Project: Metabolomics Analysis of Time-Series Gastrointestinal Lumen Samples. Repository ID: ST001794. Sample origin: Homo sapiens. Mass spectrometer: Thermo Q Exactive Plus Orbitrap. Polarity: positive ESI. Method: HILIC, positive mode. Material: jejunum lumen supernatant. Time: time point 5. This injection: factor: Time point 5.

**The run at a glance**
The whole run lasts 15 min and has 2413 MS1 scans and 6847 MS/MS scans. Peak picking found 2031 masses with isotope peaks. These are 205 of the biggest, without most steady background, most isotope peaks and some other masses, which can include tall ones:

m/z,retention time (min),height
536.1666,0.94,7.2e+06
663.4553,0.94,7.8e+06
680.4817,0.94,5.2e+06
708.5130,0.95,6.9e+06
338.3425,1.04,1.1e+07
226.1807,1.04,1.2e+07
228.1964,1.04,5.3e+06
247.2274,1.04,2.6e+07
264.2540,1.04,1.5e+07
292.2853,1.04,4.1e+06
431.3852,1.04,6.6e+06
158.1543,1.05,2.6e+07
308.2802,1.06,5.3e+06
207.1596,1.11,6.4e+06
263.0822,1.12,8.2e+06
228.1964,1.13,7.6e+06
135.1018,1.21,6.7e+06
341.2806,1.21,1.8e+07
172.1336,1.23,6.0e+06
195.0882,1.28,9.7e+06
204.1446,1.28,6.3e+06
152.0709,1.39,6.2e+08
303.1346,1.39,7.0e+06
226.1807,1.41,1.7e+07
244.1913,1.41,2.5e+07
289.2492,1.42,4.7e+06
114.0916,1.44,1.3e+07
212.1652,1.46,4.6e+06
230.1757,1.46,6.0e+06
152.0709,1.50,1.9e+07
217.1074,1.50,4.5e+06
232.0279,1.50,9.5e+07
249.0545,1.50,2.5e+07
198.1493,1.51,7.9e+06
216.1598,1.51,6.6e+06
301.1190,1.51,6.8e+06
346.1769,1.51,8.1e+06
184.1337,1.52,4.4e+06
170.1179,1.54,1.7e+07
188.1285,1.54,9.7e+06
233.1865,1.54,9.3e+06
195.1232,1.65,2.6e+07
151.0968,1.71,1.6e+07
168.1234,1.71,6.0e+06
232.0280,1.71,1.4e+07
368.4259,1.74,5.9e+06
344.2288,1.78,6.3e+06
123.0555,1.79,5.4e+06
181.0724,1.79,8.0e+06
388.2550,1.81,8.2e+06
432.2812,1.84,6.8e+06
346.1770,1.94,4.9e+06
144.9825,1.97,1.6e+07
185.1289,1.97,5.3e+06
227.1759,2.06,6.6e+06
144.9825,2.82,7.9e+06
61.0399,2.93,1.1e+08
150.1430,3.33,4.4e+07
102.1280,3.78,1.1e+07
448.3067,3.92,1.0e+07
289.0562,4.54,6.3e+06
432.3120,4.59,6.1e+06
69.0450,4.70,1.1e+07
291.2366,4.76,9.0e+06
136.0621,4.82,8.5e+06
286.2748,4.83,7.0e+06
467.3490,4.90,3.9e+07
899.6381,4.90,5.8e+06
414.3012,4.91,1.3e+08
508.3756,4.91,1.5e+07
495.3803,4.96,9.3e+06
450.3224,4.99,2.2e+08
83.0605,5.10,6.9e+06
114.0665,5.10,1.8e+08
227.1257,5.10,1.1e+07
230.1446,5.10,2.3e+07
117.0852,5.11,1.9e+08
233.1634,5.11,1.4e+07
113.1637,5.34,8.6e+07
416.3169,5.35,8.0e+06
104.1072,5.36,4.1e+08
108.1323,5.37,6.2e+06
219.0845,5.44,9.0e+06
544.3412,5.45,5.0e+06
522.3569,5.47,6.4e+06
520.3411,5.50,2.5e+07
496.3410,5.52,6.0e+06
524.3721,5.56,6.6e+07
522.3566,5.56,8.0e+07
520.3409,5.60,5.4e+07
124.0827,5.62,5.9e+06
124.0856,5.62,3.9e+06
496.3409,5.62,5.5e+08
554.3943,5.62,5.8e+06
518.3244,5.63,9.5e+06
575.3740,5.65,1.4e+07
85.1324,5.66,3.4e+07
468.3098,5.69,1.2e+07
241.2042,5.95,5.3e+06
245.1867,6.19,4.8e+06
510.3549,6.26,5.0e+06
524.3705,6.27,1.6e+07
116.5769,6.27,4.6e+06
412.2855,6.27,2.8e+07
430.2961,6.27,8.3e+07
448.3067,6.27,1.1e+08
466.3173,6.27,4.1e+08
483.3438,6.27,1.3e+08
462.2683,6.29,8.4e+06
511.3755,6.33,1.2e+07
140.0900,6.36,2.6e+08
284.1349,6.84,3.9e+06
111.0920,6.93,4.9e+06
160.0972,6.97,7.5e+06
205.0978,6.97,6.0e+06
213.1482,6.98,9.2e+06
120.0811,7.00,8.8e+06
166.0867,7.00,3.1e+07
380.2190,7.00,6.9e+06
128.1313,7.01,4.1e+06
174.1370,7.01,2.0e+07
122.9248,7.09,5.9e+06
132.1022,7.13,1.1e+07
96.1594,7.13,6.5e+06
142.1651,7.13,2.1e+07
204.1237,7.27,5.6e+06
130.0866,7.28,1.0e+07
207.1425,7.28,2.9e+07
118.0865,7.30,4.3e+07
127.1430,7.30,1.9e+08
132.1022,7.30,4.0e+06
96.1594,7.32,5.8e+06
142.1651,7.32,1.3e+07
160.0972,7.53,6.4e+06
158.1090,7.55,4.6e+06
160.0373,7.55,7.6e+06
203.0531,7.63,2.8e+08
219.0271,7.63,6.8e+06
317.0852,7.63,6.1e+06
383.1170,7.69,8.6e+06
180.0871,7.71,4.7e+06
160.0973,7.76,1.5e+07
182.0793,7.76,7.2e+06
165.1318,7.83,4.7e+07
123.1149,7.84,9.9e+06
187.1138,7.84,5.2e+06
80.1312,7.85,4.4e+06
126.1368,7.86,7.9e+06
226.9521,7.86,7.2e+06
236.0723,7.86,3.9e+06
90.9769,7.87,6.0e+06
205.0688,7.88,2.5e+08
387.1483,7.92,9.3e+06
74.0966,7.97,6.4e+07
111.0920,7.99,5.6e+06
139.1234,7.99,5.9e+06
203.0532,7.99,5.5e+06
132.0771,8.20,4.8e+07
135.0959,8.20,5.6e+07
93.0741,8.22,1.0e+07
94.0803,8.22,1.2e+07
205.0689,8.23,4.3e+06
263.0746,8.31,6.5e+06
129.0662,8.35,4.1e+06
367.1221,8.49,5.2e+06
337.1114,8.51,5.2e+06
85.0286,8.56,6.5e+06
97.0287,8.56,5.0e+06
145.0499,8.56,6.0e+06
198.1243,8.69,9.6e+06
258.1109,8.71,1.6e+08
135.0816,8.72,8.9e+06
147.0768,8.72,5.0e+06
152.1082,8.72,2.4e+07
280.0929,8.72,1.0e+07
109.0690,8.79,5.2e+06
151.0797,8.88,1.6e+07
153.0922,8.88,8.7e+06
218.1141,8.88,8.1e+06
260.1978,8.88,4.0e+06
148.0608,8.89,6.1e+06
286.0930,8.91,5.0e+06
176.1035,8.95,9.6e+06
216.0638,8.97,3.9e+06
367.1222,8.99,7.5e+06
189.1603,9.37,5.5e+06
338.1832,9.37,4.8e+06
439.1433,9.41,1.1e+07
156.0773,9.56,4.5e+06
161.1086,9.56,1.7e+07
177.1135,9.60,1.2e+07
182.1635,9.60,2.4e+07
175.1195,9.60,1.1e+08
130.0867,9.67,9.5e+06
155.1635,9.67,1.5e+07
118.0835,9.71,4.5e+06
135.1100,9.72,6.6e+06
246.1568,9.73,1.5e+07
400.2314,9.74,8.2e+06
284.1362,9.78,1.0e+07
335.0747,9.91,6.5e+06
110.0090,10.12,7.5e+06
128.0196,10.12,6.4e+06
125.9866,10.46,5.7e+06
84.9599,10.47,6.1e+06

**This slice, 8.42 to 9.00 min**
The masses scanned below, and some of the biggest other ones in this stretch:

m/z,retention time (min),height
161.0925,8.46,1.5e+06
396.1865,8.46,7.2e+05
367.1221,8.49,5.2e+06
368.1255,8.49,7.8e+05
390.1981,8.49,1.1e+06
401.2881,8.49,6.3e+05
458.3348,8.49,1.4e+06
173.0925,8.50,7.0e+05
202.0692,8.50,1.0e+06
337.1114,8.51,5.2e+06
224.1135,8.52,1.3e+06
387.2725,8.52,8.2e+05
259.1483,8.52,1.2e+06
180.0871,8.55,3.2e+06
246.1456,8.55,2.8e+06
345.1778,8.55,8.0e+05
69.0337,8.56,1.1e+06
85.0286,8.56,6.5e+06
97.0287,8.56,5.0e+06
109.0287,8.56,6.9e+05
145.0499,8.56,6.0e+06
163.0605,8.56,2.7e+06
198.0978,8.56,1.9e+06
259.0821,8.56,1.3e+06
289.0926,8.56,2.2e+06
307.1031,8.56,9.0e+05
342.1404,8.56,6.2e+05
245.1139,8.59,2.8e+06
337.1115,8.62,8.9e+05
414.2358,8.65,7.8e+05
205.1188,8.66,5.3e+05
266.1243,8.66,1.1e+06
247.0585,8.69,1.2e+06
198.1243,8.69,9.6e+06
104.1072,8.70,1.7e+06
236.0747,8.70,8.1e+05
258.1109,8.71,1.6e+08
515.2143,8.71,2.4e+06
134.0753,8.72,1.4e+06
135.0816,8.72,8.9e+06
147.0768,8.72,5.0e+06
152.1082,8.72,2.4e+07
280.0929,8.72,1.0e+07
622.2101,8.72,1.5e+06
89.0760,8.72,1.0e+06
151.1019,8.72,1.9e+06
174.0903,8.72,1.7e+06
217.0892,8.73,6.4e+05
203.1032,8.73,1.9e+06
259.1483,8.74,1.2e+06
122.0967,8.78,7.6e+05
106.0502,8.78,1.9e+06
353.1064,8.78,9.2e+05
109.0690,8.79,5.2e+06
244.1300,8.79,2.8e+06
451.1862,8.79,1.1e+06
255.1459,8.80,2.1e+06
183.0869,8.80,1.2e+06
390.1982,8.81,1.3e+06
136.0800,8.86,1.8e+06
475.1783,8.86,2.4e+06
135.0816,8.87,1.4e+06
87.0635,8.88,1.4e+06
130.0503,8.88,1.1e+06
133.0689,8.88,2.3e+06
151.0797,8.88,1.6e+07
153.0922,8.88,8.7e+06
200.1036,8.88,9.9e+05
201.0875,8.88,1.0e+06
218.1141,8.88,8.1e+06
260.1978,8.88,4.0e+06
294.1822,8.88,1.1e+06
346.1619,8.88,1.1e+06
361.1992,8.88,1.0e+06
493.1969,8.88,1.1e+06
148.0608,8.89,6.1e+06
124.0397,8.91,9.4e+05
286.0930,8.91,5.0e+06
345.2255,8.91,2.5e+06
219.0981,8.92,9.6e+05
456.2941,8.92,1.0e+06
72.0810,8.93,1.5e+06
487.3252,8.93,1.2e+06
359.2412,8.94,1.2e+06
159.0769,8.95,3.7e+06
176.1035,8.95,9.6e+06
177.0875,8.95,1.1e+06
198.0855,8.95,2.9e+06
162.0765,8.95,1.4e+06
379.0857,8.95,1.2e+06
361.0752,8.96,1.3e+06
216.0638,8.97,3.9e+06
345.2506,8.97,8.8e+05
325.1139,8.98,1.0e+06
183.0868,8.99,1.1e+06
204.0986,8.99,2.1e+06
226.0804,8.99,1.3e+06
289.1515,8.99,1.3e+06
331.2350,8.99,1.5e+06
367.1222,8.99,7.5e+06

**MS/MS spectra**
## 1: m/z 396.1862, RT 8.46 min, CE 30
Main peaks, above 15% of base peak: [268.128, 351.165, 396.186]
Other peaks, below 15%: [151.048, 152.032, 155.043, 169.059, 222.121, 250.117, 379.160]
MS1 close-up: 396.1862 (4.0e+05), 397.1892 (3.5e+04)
C15H27N5NaO6+; most likely C15H27N5O6 as [M+Na]+. No structure assigned. Estimated probability 0.96. Class: Polypeptides.
Peak assignments:
151.048 C5H8N2NaO2+
152.032 C5H7NNaO3+
155.043 C4H8N2NaO3+
169.059 C5H10N2NaO3+
250.117 C10H17N3NaO3+
268.128 C10H19N3NaO4+
351.165 C14H24N4NaO5+ (loss of CH3NO)
379.160 C15H24N4NaO6+ (loss of NH3)
396.186 C15H27N5NaO6+ (precursor)

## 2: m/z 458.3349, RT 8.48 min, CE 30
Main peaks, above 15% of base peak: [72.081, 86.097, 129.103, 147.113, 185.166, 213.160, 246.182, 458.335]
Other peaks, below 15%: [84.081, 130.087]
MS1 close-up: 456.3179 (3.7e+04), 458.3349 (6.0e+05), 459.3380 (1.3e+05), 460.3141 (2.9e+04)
C22H44N5O5+; most likely C22H43N5O5 as [M+H]+. No structure assigned. Estimated probability 0.97. Class: Polypeptides.
Peak assignments:
72.081 C4H10N+
84.081 C5H10N+
86.097 C5H12N+
129.103 C6H13N2O+
130.087 C6H12NO2+
147.113 C6H15N2O2+
185.166 C10H21N2O+
213.160 C11H21N2O2+
246.182 C11H24N3O3+
458.335 C22H44N5O5+ (precursor)

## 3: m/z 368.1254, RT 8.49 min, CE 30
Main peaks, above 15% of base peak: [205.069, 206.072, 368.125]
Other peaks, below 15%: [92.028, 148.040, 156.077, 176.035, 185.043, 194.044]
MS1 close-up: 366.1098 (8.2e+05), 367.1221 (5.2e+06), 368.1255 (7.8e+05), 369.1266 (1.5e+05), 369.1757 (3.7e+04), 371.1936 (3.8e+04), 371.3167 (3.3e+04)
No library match. Formula: undetermined. Mass differences fit C6H10O5 to 206.072. Low-mass fragments fit 156.077 C6H10N3O2+.

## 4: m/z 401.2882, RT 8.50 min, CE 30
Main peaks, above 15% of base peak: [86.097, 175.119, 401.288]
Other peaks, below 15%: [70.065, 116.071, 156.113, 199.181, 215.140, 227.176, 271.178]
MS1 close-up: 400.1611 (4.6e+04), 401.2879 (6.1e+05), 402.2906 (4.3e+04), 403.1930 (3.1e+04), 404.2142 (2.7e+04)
[M+H]+ of C18H36N6O4: isoleucylleucylarginine, CCC(C)C(N)C(=O)NC(CC(C)C)C(=O)NC(CCCN=C(N)N)C(=O)O, or an isomer much like it. Estimated probability 0.97. Class: Polypeptides.
Peak assignments:
70.065 C4H8N+
86.097 C5H12N+
116.071 C5H10NO2+
156.113 C7H14N3O+
175.119 C6H15N4O2+
199.181 C11H23N2O+
215.140 C10H19N2O3+
227.176 C12H23N2O2+
271.178 C12H23N4O3+
401.288 C18H37N6O4+ (precursor)

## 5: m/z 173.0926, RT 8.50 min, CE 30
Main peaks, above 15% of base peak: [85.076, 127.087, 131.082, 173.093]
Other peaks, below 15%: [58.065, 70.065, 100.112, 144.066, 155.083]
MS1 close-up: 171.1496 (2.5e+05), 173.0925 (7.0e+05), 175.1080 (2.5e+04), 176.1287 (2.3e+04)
C7H13N2O3+; most likely C7H12N2O3 as [M+H]+. No structure assigned. Estimated probability 0.85. Class: Carboxylic acids and derivatives.
Peak assignments:
58.065 C3H8N+
70.065 C4H8N+
85.076 C4H9N2+ (loss of C3H4O3)
127.087 C6H11N2O+ (loss of CH2O2)
131.082 C5H11N2O2+ (loss of C2H2O)
144.066 C6H10NO3+ (loss of CH3N)
173.093 C7H13N2O3+ (precursor)

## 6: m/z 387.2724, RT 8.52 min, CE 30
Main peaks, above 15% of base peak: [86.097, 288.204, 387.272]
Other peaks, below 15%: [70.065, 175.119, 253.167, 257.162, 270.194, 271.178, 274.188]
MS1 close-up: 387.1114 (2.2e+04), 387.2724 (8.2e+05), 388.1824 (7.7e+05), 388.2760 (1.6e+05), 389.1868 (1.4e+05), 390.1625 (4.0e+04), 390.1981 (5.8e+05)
C17H35N6O4+; most likely C17H34N6O4 as [M+H]+. No structure assigned. Estimated probability 0.99. Class: Polypeptides.
Peak assignments:
70.065 C4H8N+
86.097 C5H12N+
175.119 C6H15N4O2+
253.167 C12H21N4O2+
257.162 C11H21N4O3+
270.194 C12H24N5O2+
271.178 C12H23N4O3+
274.188 C11H24N5O3+
288.204 C12H26N5O3+ (loss of C5H9NO)
387.272 C17H35N6O4+ (precursor)

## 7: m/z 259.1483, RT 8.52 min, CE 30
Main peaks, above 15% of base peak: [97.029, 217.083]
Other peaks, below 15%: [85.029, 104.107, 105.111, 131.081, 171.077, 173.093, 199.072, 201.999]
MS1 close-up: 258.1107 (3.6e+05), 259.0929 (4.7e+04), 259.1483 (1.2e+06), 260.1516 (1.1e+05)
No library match. Candidate ion formulas, none certain: C12H23N2O2S+, score 0.41. Low-mass fragments fit 97.029 C5H5O2+, 85.029 C4H5O2+.

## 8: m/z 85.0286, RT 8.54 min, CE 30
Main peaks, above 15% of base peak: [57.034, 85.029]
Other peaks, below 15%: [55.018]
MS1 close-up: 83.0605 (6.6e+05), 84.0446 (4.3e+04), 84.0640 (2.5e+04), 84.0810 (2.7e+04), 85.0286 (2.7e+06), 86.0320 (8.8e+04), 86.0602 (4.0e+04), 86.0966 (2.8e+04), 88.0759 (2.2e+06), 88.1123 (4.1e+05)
Ion formula C4H5O2+; adduct and structure open. Estimated probability 0.99.
Peak assignments:
55.018 C3H3O+ (loss of CH2O)
57.034 C3H5O+ (loss of CO)
85.029 C4H5O2+ (precursor)

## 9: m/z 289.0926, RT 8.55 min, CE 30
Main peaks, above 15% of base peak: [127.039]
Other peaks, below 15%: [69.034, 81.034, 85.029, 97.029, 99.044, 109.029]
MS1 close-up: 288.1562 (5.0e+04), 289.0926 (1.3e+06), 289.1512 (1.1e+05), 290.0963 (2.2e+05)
Ion formula C12H17O8+; adduct and structure open. Estimated probability 1.00.
Peak assignments:
81.034 C5H5O+
85.029 C4H5O2+
97.029 C5H5O2+
99.044 C5H7O2+
109.029 C6H5O2+
127.039 C6H7O3+

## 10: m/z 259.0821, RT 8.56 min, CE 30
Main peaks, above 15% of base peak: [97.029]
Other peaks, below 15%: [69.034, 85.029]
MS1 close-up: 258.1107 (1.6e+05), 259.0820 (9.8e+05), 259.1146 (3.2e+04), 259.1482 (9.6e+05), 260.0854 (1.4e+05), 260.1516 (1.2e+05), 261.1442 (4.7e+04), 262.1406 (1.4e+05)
Ion formula C11H15O7+; adduct and structure open. Estimated probability 1.00.
Peak assignments:
69.034 C4H5O+
85.029 C4H5O2+
97.029 C5H5O2+

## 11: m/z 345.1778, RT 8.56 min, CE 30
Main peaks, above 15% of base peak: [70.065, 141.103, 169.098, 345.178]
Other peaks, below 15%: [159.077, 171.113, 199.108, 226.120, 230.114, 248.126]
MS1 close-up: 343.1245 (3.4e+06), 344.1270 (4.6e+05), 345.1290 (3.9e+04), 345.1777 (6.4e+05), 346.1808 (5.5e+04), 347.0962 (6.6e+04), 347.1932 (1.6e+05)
C14H25N4O6+; most likely C14H24N4O6 as [M+H]+. No structure assigned. Estimated probability 0.99. Class: Polypeptides.
Structure candidates for C14H24N4O6 [M+H]+, most likely first:
CC(NC(=O)C1CCCN1)C(=O)NCC(=O)NC(C(=O)O)C(C)O (in silico) (0.17)
none of these (0.83)
Peak assignments:
70.065 C4H8N+
141.103 C7H13N2O+
159.077 C6H11N2O3+
169.098 C8H13N2O2+
171.113 C8H15N2O2+
199.108 C9H15N2O3+
226.120 C10H16N3O3+
230.114 C9H16N3O4+
345.178 C14H25N4O6+ (precursor)

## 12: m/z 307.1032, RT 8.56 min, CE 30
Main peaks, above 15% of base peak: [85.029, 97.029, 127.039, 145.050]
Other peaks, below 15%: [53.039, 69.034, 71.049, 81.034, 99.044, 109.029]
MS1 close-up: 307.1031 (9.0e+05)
Ion formula C12H19O9+; adduct and structure open. Estimated probability 1.00.
Peak assignments:
69.034 C4H5O+
81.034 C5H5O+
85.029 C4H5O2+
97.029 C5H5O2+
99.044 C5H7O2+
109.029 C6H5O2+
127.039 C6H7O3+
145.050 C6H9O4+

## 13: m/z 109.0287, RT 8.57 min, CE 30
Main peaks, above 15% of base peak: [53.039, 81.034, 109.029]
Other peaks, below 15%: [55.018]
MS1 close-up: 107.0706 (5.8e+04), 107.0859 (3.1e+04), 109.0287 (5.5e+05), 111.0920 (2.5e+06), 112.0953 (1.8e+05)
Comes out with scan 9, which has this ion among its fragments, so it may be a piece broken off in the ion source. Going by this scan only: Ion formula C6H5O2+; adduct and structure open. Estimated probability 1.00.
Structure candidates, most likely first:
1,4-benzoquinone, O=C1C=CC(=O)C=C1 as [M+H]+ (0.27)
5-Hydroxymethyl-2-furancarboxaldehyde, O=Cc1ccc(CO)o1 as [M+H-H2O]+ (0.10)
1,2-Benzoquinone, O=C1C=CC=CC1=O as [M+H]+ (0.06)
none of these (0.57)
Peak assignments:
53.039 C4H5+ (loss of C2O2)
55.018 C3H3O+ (loss of C3H2O)
81.034 C5H5O+ (loss of CO)
109.029 C6H5O2+ (precursor)

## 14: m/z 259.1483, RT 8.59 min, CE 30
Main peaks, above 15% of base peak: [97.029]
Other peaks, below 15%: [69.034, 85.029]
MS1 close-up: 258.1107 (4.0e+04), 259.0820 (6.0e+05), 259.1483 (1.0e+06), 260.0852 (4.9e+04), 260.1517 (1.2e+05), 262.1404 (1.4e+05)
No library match. Formula: undetermined. Low-mass fragments fit 97.029 C5H5O2+, 85.029 C4H5O2+.

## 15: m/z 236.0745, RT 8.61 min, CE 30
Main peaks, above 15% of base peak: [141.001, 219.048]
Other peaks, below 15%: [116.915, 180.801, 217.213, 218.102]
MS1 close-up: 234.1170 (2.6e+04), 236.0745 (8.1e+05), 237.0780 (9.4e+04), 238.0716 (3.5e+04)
Tentative composition C12H14NO2S+. Estimated probability 0.89.
Peak assignments:
141.001 C6H5O2S+ (loss of C6H9N)
219.048 C12H11O2S+ (loss of NH3)

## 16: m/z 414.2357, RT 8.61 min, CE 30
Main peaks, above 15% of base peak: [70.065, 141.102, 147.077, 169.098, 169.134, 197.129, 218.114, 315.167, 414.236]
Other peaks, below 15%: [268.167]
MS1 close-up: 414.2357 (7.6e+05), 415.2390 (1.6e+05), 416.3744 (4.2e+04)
C18H32N5O6+; most likely C18H31N5O6 as [M+H]+. No structure assigned. Estimated probability 1.00. Class: Polypeptides.
Structure candidates for C18H31N5O6 [M+H]+, most likely first:
CC(NC(=O)C1CCCN1C(=O)C(N)C(C)C)C(=O)NC(CCC(N)=O)C(=O)O (in silico) (0.21)
none of these (0.79)
Peak assignments:
70.065 C4H8N+
141.102 C7H13N2O+
147.077 C5H11N2O3+
169.098 C8H13N2O2+
169.134 C9H17N2O+
197.129 C10H17N2O2+
218.114 C8H16N3O4+
268.167 C15H24O4+•
315.167 C13H23N4O5+ (loss of C5H9NO)
414.236 C18H32N5O6+ (precursor)

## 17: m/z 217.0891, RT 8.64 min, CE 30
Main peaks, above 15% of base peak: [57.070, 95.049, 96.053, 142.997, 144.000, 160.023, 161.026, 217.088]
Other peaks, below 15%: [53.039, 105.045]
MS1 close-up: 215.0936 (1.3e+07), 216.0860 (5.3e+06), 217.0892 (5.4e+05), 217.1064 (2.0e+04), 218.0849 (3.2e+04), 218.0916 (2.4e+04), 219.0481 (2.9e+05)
Likely magnesium adduct ion: MgC4H16N3O4Na+. Estimated probability 0.55.

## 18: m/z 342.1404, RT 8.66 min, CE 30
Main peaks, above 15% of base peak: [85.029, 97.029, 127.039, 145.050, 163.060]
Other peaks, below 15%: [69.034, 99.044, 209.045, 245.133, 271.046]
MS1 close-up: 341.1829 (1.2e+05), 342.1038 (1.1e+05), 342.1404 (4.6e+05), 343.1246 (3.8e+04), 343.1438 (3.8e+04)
C12H24NO10+; most likely C12H20O10 as [M+NH4]+. No structure assigned. Estimated probability 0.98.
Structure candidates for C12H20O10 [M+NH4]+, most likely first:
bis-fructose 2',1:2,1'-dianhydride, OCC1OC2(COC3(CO2)OC(CO)C(O)C3O)C(O)C1O (0.11)
OCC1OC(O)C(O)C(O)C1OC1OC2COC(C2O)C1O (0.10)
OCC1OC2OCC3(OCC(O)C(O)C3O)OC2C(O)C1O (0.10)
OCC1OC2OC3C(OC(CO)C(O)C3O)OC2C(O)C1O (0.10)
OCC1OC2OCC3(OC(CO)C(O)C3O)OC2C(O)C1O (0.09)
none of these (0.50)
Peak assignments:
69.034 C4H5O+
85.029 C4H5O2+
97.029 C5H5O2+
99.044 C5H7O2+
127.039 C6H7O3+
145.050 C6H9O4+
163.060 C6H11O5+
209.045 C10H9O5+

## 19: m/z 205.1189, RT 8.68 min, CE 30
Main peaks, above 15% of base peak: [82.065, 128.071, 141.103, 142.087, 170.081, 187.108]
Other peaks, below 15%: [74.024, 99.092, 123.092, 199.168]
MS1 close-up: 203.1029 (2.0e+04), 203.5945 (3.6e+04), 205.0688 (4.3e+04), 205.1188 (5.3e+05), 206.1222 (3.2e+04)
C8H17N2O4+; most likely C8H16N2O4 as [M+H]+. No structure assigned. Estimated probability 1.00. Class: Carboxylic acids and derivatives.
Structure candidates for C8H16N2O4 [M+H]+, most likely first:
N6-Acetyl-5S-hydroxy-lysine, CC(=O)NCC(O)CCC(N)C(=O)O (0.33)
none of these (0.67)
Peak assignments:
82.065 C5H8N+
99.092 C5H11N2+
123.092 C7H11N2+
128.071 C6H10NO2+ (loss of C2H7NO2)
141.103 C7H13N2O+ (loss of CH2O2 + H2O)
142.087 C7H12NO2+ (loss of CH5NO2)
170.081 C8H12NO3+ (loss of H2O + NH3)
187.108 C8H15N2O3+ (loss of H2O)

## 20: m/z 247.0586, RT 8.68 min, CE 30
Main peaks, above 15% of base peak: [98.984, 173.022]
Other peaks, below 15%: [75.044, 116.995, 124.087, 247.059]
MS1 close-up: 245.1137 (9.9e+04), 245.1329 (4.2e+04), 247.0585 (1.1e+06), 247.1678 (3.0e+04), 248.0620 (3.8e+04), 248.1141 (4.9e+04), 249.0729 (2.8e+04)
[M+H]+ of C6H15O8P, probably glycero-3-phospho-(1'-glycerol), O=P(O)(OCC(O)CO)OCC(O)CO. Estimated probability 0.72.
Structure candidates for C6H15O8P [M+H]+, most likely first:
glycero-3-phospho-(1'-glycerol), O=P(O)(OCC(O)CO)OCC(O)CO (0.72)
O=P(O)(OCC(O)CO)OC(CO)CO (0.04)
none of these (0.24)
Peak assignments:
98.984 H4O4P+
173.022 C3H10O6P+ (loss of C3H6O2)
247.059 C6H16O8P+ (precursor)

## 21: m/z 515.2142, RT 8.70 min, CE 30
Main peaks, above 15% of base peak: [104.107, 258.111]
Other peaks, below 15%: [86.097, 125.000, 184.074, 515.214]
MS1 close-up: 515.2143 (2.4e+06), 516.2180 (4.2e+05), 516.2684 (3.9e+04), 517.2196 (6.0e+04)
Ion formula C16H41N2O12P2+; adduct and structure open. Estimated probability 0.95. Class: Glycerophospholipids.
Peak assignments:
104.107 C5H14NO+
184.074 C5H15NO4P+
258.111 C8H21NO6P+
515.214 C16H41N2O12P2+ (precursor)

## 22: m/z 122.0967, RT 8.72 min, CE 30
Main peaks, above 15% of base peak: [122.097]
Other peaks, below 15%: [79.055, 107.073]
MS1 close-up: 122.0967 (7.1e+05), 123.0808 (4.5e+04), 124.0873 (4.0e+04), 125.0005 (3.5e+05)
C8H12N+; most likely C8H11N as [M+H]+. No structure assigned. A better scan would help confirm this. Estimated probability 0.75.
Structure candidates for C8H11N [M+H]+, most likely first:
2,4,6-Trimethylpyridine, Cc1cc(C)nc(C)c1 (0.29)
3,5-Xylidine, Cc1cc(C)cc(N)c1 (0.13)
2,4-Dimethylaniline, Cc1ccc(N)c(C)c1 (0.07)
2,5-Xylidine, Cc1ccc(C)c(N)c1 (0.06)
none of these (0.45)
Peak assignments:
79.055 C6H7+ (loss of C2H5N)
107.073 C7H9N+•
122.097 C8H12N+ (precursor)

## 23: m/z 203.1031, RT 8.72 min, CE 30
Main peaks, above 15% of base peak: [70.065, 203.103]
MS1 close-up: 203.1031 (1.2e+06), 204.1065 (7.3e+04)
C8H15N2O4+; most likely C8H14N2O4 as [M+H]+. No structure assigned. Estimated probability 1.00. Class: Carboxylic acids and derivatives.
Peak assignments:
70.065 C4H8N+
203.103 C8H15N2O4+ (precursor)

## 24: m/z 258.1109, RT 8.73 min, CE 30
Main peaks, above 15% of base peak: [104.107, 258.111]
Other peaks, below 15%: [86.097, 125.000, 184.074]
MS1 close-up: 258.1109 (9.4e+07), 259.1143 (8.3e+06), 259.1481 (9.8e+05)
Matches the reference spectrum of Glycero-3-phosphocholine. Formula C8H20NO6P, ion [M+H]+, structure C[N+](C)(C)CCOP(=O)([O-])OCC(O)CO. Belongs to Lipids and lipid-like molecules > Glycerophospholipids.
Peak assignments:
86.097 C5H12N+
104.107 C5H14NO+
125.000 C2H6O4P+
184.074 C5H15NO4P+ (loss of C3H6O2)
258.111 C8H21NO6P+ (precursor)

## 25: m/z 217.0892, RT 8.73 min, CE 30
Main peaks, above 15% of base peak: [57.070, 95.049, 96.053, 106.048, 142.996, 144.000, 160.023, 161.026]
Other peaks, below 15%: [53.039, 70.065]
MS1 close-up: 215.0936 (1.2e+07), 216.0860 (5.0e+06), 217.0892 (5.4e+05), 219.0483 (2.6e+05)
Likely magnesium adduct ion: MgC4H16N3O4Na+. Estimated probability 0.55.

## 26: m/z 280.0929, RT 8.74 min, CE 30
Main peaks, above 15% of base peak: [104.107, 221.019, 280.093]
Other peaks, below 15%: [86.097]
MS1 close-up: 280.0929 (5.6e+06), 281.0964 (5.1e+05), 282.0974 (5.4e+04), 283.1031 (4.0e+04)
Comes out with scan 24, and together they fit one molecule, C8H20NO6P, as [M+H]+ there and [M+Na]+ here. Glycero-3-phosphocholine, C[N+](C)(C)CCOP(=O)([O-])OCC(O)CO; C8H20NO6P, [M+Na]+. No standard was run. Estimated probability 0.98. Class: Glycerophospholipids.
Structure candidates for C8H20NO6P [M+Na]+, most likely first:
Glycero-3-phosphocholine, C[N+](C)(C)CCOP(=O)([O-])OCC(O)CO (0.98)
none of these (0.02)
Peak assignments:
86.097 C5H12N+
104.107 C5H14NO+ choline
221.019 C5H11NaO6P+ (*CCOP(=O)([O-])OCC(O)CO)
280.093 C8H20NNaO6P+ (precursor)

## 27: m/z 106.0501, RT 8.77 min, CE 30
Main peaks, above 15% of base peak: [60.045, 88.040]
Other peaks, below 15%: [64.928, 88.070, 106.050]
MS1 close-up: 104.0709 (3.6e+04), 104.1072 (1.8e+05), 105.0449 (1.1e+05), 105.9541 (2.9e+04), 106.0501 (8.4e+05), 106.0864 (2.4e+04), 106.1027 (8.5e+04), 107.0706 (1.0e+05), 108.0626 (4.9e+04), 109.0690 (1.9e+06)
Ion formula C3H8NO3+; adduct and structure open. Estimated probability 1.00. Class: Carboxylic acids and derivatives.
Peak assignments:
60.045 C2H6NO+ (loss of CH2O2)
88.040 C3H6NO2+ (loss of H2O)
106.050 C3H8NO3+ (precursor)

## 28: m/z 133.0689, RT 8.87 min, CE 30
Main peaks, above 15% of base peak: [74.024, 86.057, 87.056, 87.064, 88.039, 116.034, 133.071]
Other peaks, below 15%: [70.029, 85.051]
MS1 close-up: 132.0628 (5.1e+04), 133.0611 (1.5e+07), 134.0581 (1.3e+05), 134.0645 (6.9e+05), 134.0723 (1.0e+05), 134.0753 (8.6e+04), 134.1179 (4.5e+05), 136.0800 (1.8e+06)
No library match. Formula: undetermined. Mass differences fit CH2O2 to 87.064. The spectrum may be mixed.

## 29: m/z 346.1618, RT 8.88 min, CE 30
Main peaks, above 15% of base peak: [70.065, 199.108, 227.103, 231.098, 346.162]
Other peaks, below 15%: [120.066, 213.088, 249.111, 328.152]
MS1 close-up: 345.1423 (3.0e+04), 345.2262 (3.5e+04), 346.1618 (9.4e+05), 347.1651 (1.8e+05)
[M+H]+ of C14H23N3O7; a weak lead is Pro-Glu-Thr, CC(O)C(NC(=O)C(CCC(=O)O)NC(=O)C1CCCN1)C(=O)O or something close to it. Estimated probability 0.61.
Peak assignments:
70.065 C4H8N+
199.108 C9H15N2O3+
213.088 C9H13N2O4+
227.103 C10H15N2O4+
231.098 C9H15N2O5+
328.152 C14H22N3O6+ (loss of H2O)
346.162 C14H24N3O7+ (precursor)

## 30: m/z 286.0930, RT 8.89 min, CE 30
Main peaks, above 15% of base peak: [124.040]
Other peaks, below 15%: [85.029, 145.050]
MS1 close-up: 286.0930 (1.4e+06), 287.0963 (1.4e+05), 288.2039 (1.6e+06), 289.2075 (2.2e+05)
Ion formula C12H16NO7+; adduct and structure open. Estimated probability 1.00.
Structure candidates for C12H16NO7 [M]+, most likely first:
N-Glucosylnicotinate, O=C(O)c1ccc[n+](C2OC(CO)C(O)C(O)C2O)c1 (0.42)
none of these (0.58)
Peak assignments:
85.029 C4H5O2+
124.040 C6H6NO2+

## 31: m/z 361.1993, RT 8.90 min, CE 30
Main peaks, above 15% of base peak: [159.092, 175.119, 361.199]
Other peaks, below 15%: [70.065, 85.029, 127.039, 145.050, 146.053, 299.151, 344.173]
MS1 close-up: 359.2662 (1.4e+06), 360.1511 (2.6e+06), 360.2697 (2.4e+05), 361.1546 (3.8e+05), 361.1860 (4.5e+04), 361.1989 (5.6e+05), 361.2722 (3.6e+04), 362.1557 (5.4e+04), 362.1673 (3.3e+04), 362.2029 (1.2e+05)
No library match. Candidate ion formulas, none certain: C17H25N6O3+, score 0.51. Top candidate: [M+H]+ of C17H24N6O3. Assuming C17H25N6O3+: assigned ions: 344.173 C17H22N5O3+, 299.151 C16H19N4O2+, 175.119 C6H15N4O2+, 159.092 C10H11N2+, 127.039 C6H7O3+, 85.029 C4H5O2+, 70.065 C4H8N+. Mass differences fit NH3 to 344.173.

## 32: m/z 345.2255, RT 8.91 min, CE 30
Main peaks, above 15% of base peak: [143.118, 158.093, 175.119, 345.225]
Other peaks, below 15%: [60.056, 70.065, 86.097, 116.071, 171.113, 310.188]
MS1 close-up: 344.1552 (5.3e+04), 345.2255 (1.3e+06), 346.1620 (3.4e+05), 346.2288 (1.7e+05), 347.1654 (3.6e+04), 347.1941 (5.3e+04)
[M+H]+ of C14H28N6O4; a weak lead is Gly-Ile-Arg, CCC(C)C(NC(=O)CN)C(=O)NC(CCCN=C(N)N)C(=O)O or something close to it. Estimated probability 0.52. Class: Polypeptides.
Peak assignments:
70.065 C4H8N+
86.097 C5H12N+
116.071 C5H10NO2+
143.118 C7H15N2O+
158.093 C6H12N3O2+
171.113 C8H15N2O2+
175.119 C6H15N4O2+
310.188 C14H24N5O3+ (loss of H2O + NH3)
345.225 C14H29N6O4+ (precursor)

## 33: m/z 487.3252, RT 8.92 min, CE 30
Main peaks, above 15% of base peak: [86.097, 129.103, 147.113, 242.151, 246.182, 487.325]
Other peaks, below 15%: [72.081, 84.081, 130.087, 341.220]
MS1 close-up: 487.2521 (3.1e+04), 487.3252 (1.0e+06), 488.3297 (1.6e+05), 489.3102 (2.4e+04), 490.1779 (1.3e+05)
C22H43N6O6+; most likely C22H42N6O6 as [M+H]+. No structure assigned. Estimated probability 0.73.
Peak assignments:
72.081 C4H10N+
84.081 C5H10N+
86.097 C5H12N+
129.103 C6H13N2O+
130.087 C6H12NO2+
147.113 C6H15N2O2+
242.151 C11H20N3O3+
246.182 C11H24N3O3+
341.220 C16H29N4O4+
487.325 C22H43N6O6+ (precursor)

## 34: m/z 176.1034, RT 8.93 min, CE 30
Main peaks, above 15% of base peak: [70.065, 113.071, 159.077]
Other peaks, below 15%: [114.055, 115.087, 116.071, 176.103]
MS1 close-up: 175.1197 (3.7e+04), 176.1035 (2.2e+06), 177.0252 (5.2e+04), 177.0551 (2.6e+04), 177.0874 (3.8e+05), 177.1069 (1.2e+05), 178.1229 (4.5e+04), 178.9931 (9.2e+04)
Citrulline, C6H13N3O3, [M+H]+, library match (level 2). SMILES NC(=O)NCCCC(N)C(=O)O. Belongs to Organic acids and derivatives > Carboxylic acids and derivatives.
Peak assignments:
70.065 C4H8N+
113.071 C5H9N2O+ (loss of CH5NO2)
114.055 C5H8NO2+ (loss of CH6N2O)
115.087 C5H11N2O+ (loss of CH3NO2)
116.071 C5H10NO2+ (*CCCC(N)C(=O)O)
159.077 C6H11N2O3+ (loss of NH3)
176.103 C6H14N3O3+ (precursor)

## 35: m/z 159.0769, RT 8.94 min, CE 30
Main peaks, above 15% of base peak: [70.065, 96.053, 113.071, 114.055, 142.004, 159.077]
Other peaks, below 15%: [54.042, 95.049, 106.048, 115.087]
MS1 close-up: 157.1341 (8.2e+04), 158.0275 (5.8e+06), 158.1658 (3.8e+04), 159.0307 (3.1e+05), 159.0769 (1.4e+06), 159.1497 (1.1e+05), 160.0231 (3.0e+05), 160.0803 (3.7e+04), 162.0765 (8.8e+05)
Appears at about the same time as scan 34, and the two masses fit one molecule, C6H13N3O3, as [M+H]+ there and [M+H-NH3]+ here. That would make the ion C6H11N2O3+.
Structure candidates for C6H10N2O3 [M+H]+, most likely first:
NC(CCCN=C=O)C(=O)O (in silico) (0.09)
2-oxo-1,3-diazepane-4-carboxylic acid, O=C1NCCCC(C(=O)O)N1 (0.07)
none of these (0.84)
Peak assignments:
70.065 C4H8N+ (loss of C2H3NO3)
113.071 C5H9N2O+ (loss of CH2O2)
114.055 C5H8NO2+ (loss of CH3NO)
115.087 C5H11N2O+ (loss of CO2)
159.077 C6H11N2O3+ (precursor)

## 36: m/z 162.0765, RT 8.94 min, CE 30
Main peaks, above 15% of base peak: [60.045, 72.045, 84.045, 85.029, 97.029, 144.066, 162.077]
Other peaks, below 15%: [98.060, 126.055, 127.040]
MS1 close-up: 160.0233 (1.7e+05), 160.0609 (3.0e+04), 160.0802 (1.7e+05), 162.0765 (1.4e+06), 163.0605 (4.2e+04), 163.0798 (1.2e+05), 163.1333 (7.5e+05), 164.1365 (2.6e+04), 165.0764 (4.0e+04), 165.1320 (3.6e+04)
[M+H-H2O]+ of C6H13NO5; a weak lead is 2-amino-3,4,5,6-tetrahydroxyhexanal, NC(C=O)C(O)C(O)C(O)CO or something close to it. Estimated probability 0.59. Class: Organooxygen compounds.
Peak assignments:
60.045 C2H6NO+
72.045 C3H6NO+ (loss of C3H6O3)
84.045 C4H6NO+ (loss of C2H6O3)
85.029 C4H5O2+ (loss of C2H7NO2)
97.029 C5H5O2+
98.060 C5H8NO+ (loss of CH2O2 + H2O)
126.055 C6H8NO2+ (loss of 2 H2O)
127.040 C6H7O3+ (loss of H2O + NH3)
144.066 C6H10NO3+ (loss of H2O)
162.077 C6H12NO4+ (precursor)

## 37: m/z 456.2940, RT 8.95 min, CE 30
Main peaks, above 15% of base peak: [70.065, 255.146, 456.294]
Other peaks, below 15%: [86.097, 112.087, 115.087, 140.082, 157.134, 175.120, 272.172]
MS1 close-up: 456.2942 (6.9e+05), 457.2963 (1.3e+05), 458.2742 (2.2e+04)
C20H38N7O5+; most likely C20H37N7O5 as [M+H]+. No structure assigned. Estimated probability 1.00. Class: Polypeptides.
Peak assignments:
70.065 C4H8N+
86.097 C5H12N+
112.087 C5H10N3+
115.087 C5H11N2O+
140.082 C6H10N3O+
157.134 C8H17N2O+
175.120 C6H15N4O2+
255.146 C11H19N4O3+
272.172 C11H22N5O3+
456.294 C20H38N7O5+ (precursor)

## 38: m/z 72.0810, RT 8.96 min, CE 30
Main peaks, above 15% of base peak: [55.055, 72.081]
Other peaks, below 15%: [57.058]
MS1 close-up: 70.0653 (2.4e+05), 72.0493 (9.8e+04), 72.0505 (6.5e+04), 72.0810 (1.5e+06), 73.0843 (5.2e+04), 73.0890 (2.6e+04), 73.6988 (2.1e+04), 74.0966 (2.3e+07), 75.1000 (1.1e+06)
C4H10N+; most likely C4H9N as [M+H]+. No structure assigned. Estimated probability 0.92.
Structure candidates, most likely first:
Pyrrolidine, C1CCNC1 as [M+H]+ (0.25)
1-amino-2-methylpropan-2-ol, CC(C)(O)CN as [M+H-H2O]+ (0.05)
none of these (0.70)
Peak assignments:
55.055 C4H7+ (loss of NH3)
72.081 C4H10N+ (precursor)

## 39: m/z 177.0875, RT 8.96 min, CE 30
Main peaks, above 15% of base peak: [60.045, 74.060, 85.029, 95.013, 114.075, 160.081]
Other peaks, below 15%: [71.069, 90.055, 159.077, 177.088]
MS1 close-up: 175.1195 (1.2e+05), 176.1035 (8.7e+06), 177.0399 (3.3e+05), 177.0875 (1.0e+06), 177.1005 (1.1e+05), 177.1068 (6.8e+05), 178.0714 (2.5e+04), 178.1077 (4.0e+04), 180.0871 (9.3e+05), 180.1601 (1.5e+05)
[M+H]+ of C6H12N2O4; a weak lead is H-ser-ala-oh, CC(NC(=O)C(N)CO)C(=O)O or something close to it. Estimated probability 0.55. Class: Carboxylic acids and derivatives. The spectrum may be mixed.
Peak assignments:
60.045 C2H6NO+
74.060 C3H8NO+
85.029 C4H5O2+ (loss of C2H8N2O2)
90.055 C3H8NO2+ (loss of C3H5NO2)
95.013 C5H3O2+
159.077 C6H11N2O3+ (loss of H2O)
177.088 C6H13N2O4+ (precursor)

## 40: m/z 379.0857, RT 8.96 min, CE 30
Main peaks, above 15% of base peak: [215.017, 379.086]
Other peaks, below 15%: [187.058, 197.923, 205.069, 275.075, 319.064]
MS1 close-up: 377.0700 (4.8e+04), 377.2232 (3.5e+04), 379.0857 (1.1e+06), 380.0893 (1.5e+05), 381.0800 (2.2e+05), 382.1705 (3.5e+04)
C12H20NaO12+; most likely C12H20O12 as [M+Na]+. No structure assigned. Estimated probability 1.00.
Structure candidates for C12H20O12 [M+Na]+, most likely first:
O=C(O)CC(O)(CC(=O)OCC(O)C(O)C(O)C(O)CO)C(=O)O (0.12)
none of these (0.88)
Peak assignments:
187.058 C6H12NaO5+
205.069 C6H14NaO6+
215.017 C6H8NaO7+
275.075 C9H16NaO8+
319.064 C10H16NaO10+ (loss of C2H4O2)
379.086 C12H20NaO12+ (precursor)

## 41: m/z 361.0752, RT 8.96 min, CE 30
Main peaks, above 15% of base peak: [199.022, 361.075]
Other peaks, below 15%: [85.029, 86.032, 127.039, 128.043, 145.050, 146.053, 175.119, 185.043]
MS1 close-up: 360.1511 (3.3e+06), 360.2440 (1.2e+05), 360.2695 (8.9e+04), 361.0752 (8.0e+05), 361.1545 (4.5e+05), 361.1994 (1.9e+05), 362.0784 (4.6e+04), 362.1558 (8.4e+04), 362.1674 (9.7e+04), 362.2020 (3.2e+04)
[M+Na]+ of C12H18O11; a weak lead is ascorbyl glucoside, O=C1OC(C(O)CO)C(O)=C1OC1OC(CO)C(O)C(O)C1O or something close to it. Estimated probability 0.67.
Peak assignments:
85.029 C4H5O2+
127.039 C6H7O3+
145.050 C6H9O4+
185.043 C6H10NaO5+
199.022 C6H8NaO6+
361.075 C12H18NaO11+ (precursor)

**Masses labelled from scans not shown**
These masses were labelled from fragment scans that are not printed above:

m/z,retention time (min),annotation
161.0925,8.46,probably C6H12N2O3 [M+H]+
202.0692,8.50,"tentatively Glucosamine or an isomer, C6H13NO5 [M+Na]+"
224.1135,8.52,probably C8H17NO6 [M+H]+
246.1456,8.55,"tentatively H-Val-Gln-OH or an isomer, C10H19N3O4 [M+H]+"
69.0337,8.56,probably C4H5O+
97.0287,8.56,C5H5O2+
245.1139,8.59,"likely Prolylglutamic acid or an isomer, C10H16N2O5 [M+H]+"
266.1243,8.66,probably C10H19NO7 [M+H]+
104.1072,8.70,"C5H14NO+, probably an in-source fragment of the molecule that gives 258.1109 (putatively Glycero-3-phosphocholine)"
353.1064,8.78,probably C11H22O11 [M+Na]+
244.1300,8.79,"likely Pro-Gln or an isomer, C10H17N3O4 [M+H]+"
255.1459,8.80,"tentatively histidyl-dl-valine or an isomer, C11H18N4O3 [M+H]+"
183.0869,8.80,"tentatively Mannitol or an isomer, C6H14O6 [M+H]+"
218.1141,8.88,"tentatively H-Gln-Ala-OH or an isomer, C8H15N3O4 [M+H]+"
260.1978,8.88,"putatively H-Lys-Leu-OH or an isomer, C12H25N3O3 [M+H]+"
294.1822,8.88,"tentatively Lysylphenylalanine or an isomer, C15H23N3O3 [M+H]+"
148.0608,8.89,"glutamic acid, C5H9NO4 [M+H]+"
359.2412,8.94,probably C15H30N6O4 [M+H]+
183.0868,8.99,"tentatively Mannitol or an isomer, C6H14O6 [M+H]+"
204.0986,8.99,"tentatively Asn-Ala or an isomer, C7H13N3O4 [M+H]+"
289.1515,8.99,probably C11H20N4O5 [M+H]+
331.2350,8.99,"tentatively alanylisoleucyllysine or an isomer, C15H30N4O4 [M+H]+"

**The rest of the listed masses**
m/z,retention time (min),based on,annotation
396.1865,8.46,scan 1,probably C15H27N5O6 [M+Na]+
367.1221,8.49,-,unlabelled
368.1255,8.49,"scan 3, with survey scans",probably an isotope peak of 367.1221
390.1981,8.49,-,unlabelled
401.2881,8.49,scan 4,"isoleucylleucylarginine or an isomer, C18H36N6O4 [M+H]+"
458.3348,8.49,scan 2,probably C22H43N5O5 [M+H]+
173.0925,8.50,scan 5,probably C7H12N2O3 [M+H]+
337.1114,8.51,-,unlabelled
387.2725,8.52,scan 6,probably C17H34N6O4 [M+H]+
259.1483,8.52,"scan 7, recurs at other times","unlabelled (perhaps background, or a peak's tail)"
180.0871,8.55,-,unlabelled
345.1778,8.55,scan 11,probably C14H24N4O6 [M+H]+
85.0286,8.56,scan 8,C4H5O2+
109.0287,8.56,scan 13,C6H5O2+
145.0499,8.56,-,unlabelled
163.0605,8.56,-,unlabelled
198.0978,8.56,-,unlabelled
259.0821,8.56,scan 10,C11H15O7+
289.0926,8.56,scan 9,C12H17O8+
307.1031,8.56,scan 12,C12H19O9+
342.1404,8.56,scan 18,probably C12H20O10 [M+NH4]+
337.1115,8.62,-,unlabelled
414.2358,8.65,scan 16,probably C18H31N5O6 [M+H]+
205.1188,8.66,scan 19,probably C8H16N2O4 [M+H]+
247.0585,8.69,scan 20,"likely glycero-3-phospho-(1'-glycerol), C6H15O8P [M+H]+"
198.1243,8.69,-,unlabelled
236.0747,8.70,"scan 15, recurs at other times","tentatively C12H14NO2S+ (perhaps background, or a peak's tail)"
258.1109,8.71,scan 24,"putatively Glycero-3-phosphocholine, C8H20NO6P [M+H]+"
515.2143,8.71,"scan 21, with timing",probably [2M+H]+ of the molecule that gives 258.1109 (putatively Glycero-3-phosphocholine)
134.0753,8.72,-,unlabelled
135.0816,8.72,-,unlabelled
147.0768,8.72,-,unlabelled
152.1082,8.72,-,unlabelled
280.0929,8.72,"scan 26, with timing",probably [M+Na]+ of the molecule that gives 258.1109 (putatively Glycero-3-phosphocholine)
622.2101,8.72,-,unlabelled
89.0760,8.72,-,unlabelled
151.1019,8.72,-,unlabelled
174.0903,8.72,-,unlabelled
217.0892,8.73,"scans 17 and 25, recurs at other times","probably a magnesium adduct ion (perhaps background, or a peak's tail)"
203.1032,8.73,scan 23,probably C8H14N2O4 [M+H]+
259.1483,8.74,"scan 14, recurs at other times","unlabelled (perhaps background, or a peak's tail)"
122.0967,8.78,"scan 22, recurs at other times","probably C8H11N [M+H]+ (perhaps background, or a peak's tail)"
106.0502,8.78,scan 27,C3H8NO3+
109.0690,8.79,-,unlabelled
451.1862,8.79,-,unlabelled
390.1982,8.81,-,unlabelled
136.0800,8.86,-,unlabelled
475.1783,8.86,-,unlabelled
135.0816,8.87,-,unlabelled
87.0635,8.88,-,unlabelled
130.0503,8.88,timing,probably [M+H-H2O]+ of the molecule that gives 148.0608 (glutamic acid)
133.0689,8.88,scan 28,unlabelled
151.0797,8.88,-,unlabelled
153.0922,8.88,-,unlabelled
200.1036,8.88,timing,probably [M+H-H2O]+ of the molecule that gives 218.1141 (tentatively H-Gln-Ala-OH or an isomer)
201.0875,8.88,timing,probably [M+H-NH3]+ of the molecule that gives 218.1141 (tentatively H-Gln-Ala-OH or an isomer)
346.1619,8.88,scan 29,"tentatively Pro-Glu-Thr or an isomer, C14H23N3O7 [M+H]+"
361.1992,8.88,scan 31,unlabelled
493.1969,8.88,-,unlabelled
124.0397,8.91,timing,probably an in-source fragment of the molecule that gives 286.0930 (C12H16NO7+)
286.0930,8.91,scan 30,C12H16NO7+
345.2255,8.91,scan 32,"tentatively Gly-Ile-Arg or an isomer, C14H28N6O4 [M+H]+"
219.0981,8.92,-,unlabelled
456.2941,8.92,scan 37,probably C20H37N7O5 [M+H]+
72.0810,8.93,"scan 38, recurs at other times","probably C4H9N [M+H]+ (perhaps background, or a peak's tail)"
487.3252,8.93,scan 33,probably C22H42N6O6 [M+H]+
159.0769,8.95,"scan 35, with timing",probably [M+H-NH3]+ of the molecule that gives 176.1035 (putatively Citrulline)
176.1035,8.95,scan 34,"putatively Citrulline, C6H13N3O3 [M+H]+"
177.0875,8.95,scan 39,"tentatively H-ser-ala-oh or an isomer, C6H12N2O4 [M+H]+ (the spectrum may be mixed)"
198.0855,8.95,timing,probably [M+Na]+ of the molecule that gives 176.1035 (putatively Citrulline)
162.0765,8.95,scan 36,"tentatively 2-amino-3,4,5,6-tetrahydroxyhexanal or an isomer, C6H13NO5 [M+H-H2O]+"
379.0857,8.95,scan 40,probably C12H20O12 [M+Na]+
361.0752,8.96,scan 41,"tentatively ascorbyl glucoside or an isomer, C12H18O11 [M+Na]+"
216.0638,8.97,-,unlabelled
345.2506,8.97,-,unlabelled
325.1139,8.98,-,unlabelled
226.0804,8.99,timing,probably [M+Na]+ of the molecule that gives 204.0986 (tentatively Asn-Ala or an isomer)
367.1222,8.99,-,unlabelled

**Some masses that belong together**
- At 8.71 min, 4 masses probably come from one molecule, putatively Glycero-3-phosphocholine (C8H20NO6P): 258.1109 [M+H]+, 280.0929 [M+Na]+, 515.2143 [2M+H]+ and 104.1072 fragment.
- At 8.88 min, 3 masses probably come from one molecule, tentatively H-Gln-Ala-OH or an isomer (C8H15N3O4): 218.1141 [M+H]+, 200.1036 [M+H-H2O]+ and 201.0875 [M+H-NH3]+.
- At 8.89 min, 2 masses probably come from one molecule, glutamic acid (C5H9NO4): 148.0608 [M+H]+ and 130.0503 [M+H-H2O]+.
- At 8.95 min, 3 masses probably come from one molecule, putatively Citrulline (C6H13N3O3): 176.1035 [M+H]+, 198.0855 [M+Na]+ and 159.0769 [M+H-NH3]+.
- At 8.99 min, 2 masses probably come from one molecule, tentatively Asn-Ala or an isomer (C7H13N3O4): 204.0986 [M+H]+ and 226.0804 [M+Na]+.